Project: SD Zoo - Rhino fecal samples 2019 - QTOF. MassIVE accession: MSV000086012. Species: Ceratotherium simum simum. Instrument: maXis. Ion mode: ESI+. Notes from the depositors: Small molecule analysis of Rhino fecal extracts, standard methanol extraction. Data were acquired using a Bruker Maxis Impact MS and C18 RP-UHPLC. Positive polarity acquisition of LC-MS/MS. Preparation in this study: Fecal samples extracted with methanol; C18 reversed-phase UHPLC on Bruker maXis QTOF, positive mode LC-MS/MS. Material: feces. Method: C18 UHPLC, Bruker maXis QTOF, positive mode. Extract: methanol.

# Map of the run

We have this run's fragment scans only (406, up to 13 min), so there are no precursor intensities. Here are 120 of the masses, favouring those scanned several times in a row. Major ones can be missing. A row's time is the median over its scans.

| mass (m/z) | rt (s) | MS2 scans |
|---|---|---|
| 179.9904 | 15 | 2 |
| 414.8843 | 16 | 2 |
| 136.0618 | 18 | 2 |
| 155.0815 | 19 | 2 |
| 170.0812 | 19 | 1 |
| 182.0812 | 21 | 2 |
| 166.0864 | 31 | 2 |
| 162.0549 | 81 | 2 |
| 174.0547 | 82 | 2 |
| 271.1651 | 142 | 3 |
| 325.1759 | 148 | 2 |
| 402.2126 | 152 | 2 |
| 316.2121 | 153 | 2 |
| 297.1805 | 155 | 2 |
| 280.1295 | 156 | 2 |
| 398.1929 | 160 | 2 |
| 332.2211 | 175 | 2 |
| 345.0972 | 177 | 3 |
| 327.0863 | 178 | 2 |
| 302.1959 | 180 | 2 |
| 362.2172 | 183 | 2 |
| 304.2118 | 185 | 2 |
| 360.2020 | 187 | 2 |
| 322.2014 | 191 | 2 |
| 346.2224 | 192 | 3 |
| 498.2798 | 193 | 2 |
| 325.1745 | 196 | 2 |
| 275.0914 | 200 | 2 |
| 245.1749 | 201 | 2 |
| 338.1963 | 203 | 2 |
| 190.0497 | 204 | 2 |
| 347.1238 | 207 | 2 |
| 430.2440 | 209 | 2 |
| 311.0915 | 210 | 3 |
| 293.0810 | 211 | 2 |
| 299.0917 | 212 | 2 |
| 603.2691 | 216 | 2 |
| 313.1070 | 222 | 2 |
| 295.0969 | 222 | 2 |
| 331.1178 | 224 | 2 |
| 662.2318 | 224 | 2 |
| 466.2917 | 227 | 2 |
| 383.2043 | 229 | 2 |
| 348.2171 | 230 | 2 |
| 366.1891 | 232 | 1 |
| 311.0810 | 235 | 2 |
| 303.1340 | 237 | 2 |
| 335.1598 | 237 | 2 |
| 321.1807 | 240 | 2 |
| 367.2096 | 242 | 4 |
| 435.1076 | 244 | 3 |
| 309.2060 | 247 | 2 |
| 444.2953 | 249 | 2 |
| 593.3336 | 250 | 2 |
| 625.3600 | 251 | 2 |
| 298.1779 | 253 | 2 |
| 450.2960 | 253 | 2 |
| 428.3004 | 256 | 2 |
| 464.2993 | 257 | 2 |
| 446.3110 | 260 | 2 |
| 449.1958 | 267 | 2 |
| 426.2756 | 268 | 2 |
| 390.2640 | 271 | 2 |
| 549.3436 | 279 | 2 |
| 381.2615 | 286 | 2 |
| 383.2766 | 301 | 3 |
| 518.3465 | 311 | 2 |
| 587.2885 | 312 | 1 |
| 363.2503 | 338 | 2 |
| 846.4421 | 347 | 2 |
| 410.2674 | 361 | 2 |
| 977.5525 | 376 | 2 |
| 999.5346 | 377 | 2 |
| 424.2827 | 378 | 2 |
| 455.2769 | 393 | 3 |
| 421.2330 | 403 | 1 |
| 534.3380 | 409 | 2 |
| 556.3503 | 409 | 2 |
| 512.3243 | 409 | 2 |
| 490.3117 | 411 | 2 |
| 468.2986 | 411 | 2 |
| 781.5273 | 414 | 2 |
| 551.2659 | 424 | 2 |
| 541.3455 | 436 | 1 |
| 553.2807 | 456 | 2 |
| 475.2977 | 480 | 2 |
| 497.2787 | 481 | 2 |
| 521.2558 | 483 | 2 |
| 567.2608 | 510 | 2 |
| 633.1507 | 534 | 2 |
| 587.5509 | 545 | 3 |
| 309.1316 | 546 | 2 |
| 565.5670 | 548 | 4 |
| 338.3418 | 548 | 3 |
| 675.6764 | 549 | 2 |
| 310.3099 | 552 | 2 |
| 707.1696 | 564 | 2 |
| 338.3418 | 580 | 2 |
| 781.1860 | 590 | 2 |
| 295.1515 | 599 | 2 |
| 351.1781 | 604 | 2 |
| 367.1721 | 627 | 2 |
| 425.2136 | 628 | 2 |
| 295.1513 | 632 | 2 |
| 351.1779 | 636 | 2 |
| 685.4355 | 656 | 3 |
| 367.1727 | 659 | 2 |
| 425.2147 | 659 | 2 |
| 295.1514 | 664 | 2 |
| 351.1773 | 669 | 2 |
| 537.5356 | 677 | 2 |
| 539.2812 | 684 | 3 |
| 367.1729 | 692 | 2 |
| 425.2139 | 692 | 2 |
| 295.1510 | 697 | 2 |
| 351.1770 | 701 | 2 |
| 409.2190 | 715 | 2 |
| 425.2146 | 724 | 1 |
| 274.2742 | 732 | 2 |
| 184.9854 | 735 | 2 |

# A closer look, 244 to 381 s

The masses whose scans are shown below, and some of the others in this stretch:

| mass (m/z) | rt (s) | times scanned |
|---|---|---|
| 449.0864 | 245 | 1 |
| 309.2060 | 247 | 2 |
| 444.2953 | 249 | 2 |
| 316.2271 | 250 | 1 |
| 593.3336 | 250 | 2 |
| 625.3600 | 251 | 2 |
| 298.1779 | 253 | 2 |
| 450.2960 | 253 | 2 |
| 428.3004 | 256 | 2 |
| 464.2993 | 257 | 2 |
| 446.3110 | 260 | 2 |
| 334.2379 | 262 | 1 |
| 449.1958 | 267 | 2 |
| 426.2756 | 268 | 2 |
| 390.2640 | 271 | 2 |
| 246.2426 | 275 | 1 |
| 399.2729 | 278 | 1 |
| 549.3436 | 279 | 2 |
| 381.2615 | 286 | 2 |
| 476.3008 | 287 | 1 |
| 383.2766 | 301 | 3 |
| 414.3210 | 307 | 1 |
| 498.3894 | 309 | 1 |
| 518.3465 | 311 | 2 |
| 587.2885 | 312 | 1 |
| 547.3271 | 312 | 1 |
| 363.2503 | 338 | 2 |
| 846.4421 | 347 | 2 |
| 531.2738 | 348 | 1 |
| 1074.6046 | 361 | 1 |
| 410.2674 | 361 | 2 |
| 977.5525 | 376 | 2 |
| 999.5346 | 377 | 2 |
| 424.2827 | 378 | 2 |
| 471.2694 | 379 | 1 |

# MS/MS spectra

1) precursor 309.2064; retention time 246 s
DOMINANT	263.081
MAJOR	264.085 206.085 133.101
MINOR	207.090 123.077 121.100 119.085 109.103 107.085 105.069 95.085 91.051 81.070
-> Tentative composition C18H29O4+. A better scan would help confirm this. Much of the strong signal is not assigned to this ion.

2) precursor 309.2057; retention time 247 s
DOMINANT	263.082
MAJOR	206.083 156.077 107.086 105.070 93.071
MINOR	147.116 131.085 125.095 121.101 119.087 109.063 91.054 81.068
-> Tentative composition C18H29O4+. Much of the strong signal is not assigned to this ion.

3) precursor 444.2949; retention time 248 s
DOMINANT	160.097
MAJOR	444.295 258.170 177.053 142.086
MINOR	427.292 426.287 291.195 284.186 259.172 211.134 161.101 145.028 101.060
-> Tentative composition C23H42NO7+. A better scan would help confirm this. (p = 0.90).
Peak formulas, by exact mass: 444.295 C23H42NO7+ (precursor) | 284.186 C15H26NO4+ | 258.170 C13H24NO4+ | 160.097 C7H14NO3+ | 145.028 C9H5O2+ | 142.086 C7H12NO2+ | 101.060 C5H9O2+

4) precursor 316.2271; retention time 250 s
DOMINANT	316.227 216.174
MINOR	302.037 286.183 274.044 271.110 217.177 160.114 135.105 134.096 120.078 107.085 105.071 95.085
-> C20H30NO2+; most likely C20H29NO2 as [M+H]+. No structure assigned. A better scan would help confirm this. (p = 0.82).
Peak formulas, by exact mass: 316.227 C20H30NO2+ (precursor) | 216.174 C15H22N+ | 134.096 C9H12N+ | 107.085 C8H11+ | 105.071 C8H9+ | 95.085 C7H11+

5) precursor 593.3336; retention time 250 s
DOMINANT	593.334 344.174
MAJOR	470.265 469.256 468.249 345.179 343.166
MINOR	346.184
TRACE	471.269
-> C33H45N4O6+; most likely C33H44N4O6 as [M+H]+. No structure assigned. (p = 0.87). Likely class: Tetrapyrroles and derivatives.
Peak formulas, by exact mass: 593.334 C33H45N4O6+ (precursor) | 470.265 C26H36N3O5+ | 468.249 C26H34N3O5+ | 344.174 C19H24N2O4+• | 343.166 C19H23N2O4+
Chance of each structure for C33H44N4O6 [M+H]+: CCC1=C(C)C(=O)NC1CC1=NC(=Cc2[nH]c(CC3NC(=O)C(CC)C3C)c(C)c2CCC(=O)O)C(CCC(=O)O)=C1C (in silico) 12% | CCC=C(C)C(Cc1[nH]c(C=C2N=C(CC3NC(=O)C(C)=C3CC)C(C)=C2CCC(=O)O)c(CCC(=O)O)c1C)NC=O 4% | not listed 84%

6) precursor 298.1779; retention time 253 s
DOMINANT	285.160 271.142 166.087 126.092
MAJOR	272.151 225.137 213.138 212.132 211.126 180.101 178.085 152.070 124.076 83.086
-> Low-mass fragments fit 166.087 C9H12NO2+, 126.092 C7H12NO+, 124.076 C7H10NO+, 83.086 C6H11+.

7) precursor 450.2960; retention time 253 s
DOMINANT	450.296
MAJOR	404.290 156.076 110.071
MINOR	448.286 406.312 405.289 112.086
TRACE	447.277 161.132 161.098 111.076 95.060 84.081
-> C24H40N3O5+; most likely C24H39N3O5 as [M+H]+. No structure assigned. (p = 0.76). Likely class: Carboxylic acids and derivatives.
Peak formulas, by exact mass: 450.296 C24H40N3O5+ (precursor) | 404.290 C23H38N3O3+ (loss of CH2O2) | 161.132 C12H17+ | 156.076 C6H10N3O2+ | 112.086 C5H10N3+ | 110.071 C5H8N3+ | 95.060 C5H7N2+ | 84.081 C5H10N+

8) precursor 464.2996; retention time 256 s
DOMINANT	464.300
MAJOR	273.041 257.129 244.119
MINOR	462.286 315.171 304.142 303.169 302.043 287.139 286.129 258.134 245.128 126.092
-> Tentative composition C26H42NO6+. A better scan would help confirm this.

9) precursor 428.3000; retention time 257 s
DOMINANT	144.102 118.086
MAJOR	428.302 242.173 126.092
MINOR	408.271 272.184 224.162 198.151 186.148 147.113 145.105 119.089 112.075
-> The ion is C23H42NO6+. A better scan would help confirm this. (p = 0.93).
Peak formulas, by exact mass: 428.302 C23H42NO6+ (precursor) | 272.184 C14H26NO4+ | 186.148 C10H20NO2+ | 144.102 C7H14NO2+ | 118.086 C5H12NO2+ | 112.075 C6H10NO+

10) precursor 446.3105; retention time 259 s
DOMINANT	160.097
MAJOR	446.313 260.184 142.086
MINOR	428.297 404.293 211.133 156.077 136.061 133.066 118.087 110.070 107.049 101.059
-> Low-mass fragments fit 160.097 C7H14NO3+, 142.086 C7H12NO2+, 118.087 C5H12NO2+, 107.049 C7H7O+.

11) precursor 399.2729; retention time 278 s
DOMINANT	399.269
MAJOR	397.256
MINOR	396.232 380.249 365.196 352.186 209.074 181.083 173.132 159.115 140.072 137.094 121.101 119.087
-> Low-mass fragments fit 173.132 C13H17+, 121.101 C9H13+.

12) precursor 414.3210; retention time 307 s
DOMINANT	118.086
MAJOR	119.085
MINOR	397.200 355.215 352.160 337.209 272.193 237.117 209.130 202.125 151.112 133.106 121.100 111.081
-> The ion is C23H44NO5+. (p = 0.95).
Peak formulas, by exact mass: 151.112 C10H15O+ | 119.085 C9H11+ | 118.086 C5H12NO2+ | 111.081 C7H11O+
Chance of each structure for C23H43NO5 [M+H]+: 18-[[(1S)-1-carboxybutyl]amino]-18-oxooctadecanoic acid, CCCC(NC(=O)CCCCCCCCCCCCCCCCC(=O)O)C(=O)O 16% | CC(C)C(NC(=O)CCCCCCCCCCCCCCCCC(=O)O)C(=O)O (in silico) 3% | not listed 81%

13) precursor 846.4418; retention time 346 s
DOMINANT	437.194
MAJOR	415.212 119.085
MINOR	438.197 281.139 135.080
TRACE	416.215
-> Tentative composition C48H64NO12+. This ion alone may not settle the call. (p = 0.75).
Peak formulas, by exact mass: 437.194 C26H29O6+ | 415.212 C24H31O6+ | 281.139 C15H21O5+ | 135.080 C9H11O+ | 119.085 C9H11+

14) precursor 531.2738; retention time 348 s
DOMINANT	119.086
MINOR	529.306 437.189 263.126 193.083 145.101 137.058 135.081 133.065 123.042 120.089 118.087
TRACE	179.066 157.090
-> Low-mass fragments fit 145.101 C11H13+, 119.086 C9H11+.

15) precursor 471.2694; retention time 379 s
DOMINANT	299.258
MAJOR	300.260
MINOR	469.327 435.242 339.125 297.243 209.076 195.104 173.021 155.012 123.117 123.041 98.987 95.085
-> A weak lead: LPG 15:0, C21H43O9P, [M+H]+. A better scan would help confirm this. (p = 0.69).
Peak formulas, by exact mass: 299.258 C18H35O3+ | 297.243 C18H33O3+ | 173.021 C3H10O6P+ | 123.117 C9H15+ | 95.085 C7H11+

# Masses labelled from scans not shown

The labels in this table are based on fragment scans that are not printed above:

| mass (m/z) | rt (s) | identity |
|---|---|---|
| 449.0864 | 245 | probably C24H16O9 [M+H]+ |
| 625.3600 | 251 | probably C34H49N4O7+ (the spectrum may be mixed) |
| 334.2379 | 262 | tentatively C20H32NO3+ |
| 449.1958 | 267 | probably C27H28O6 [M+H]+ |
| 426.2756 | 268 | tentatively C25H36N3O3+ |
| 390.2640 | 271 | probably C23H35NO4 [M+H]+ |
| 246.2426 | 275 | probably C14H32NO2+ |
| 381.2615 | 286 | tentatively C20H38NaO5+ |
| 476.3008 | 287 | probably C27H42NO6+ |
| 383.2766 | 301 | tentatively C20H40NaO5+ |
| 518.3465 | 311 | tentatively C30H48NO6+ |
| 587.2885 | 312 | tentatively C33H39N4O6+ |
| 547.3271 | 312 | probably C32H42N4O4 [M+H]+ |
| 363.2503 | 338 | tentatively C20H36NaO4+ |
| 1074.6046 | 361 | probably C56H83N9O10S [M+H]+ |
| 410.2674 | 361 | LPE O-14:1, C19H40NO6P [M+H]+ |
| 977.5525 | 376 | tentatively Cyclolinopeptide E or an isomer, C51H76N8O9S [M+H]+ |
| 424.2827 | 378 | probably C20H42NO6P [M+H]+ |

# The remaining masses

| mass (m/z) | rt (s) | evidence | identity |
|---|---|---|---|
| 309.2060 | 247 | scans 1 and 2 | tentatively C18H29O4+ (the spectrum may be mixed) |
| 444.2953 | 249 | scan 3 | tentatively C23H42NO7+ |
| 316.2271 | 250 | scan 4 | probably C20H29NO2 [M+H]+ |
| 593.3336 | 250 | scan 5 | probably C33H44N4O6 [M+H]+ |
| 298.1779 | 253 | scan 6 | unknown |
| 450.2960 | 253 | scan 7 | probably C24H39N3O5 [M+H]+ |
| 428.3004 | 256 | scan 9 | probably C23H42NO6+ |
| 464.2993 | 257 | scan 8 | tentatively C26H42NO6+ |
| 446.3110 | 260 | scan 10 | unknown |
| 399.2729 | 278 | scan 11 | unknown |
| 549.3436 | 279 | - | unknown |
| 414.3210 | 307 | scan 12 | C23H44NO5+ |
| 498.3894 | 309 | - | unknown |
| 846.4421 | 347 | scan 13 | tentatively C48H64NO12+ |
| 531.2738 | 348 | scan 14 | unknown |
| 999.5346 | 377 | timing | probably [M+Na]+ of the molecule that gives 977.5525 (tentatively Cyclolinopeptide E or an isomer) |
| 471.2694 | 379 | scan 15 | tentatively LPG 15:0, C21H43O9P [M+H]+ |

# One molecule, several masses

- At 376 s, 2 masses probably come from one molecule, tentatively Cyclolinopeptide E or an isomer (C51H76N8O9S): 977.5525 [M+H]+ and 999.5346 [M+Na]+.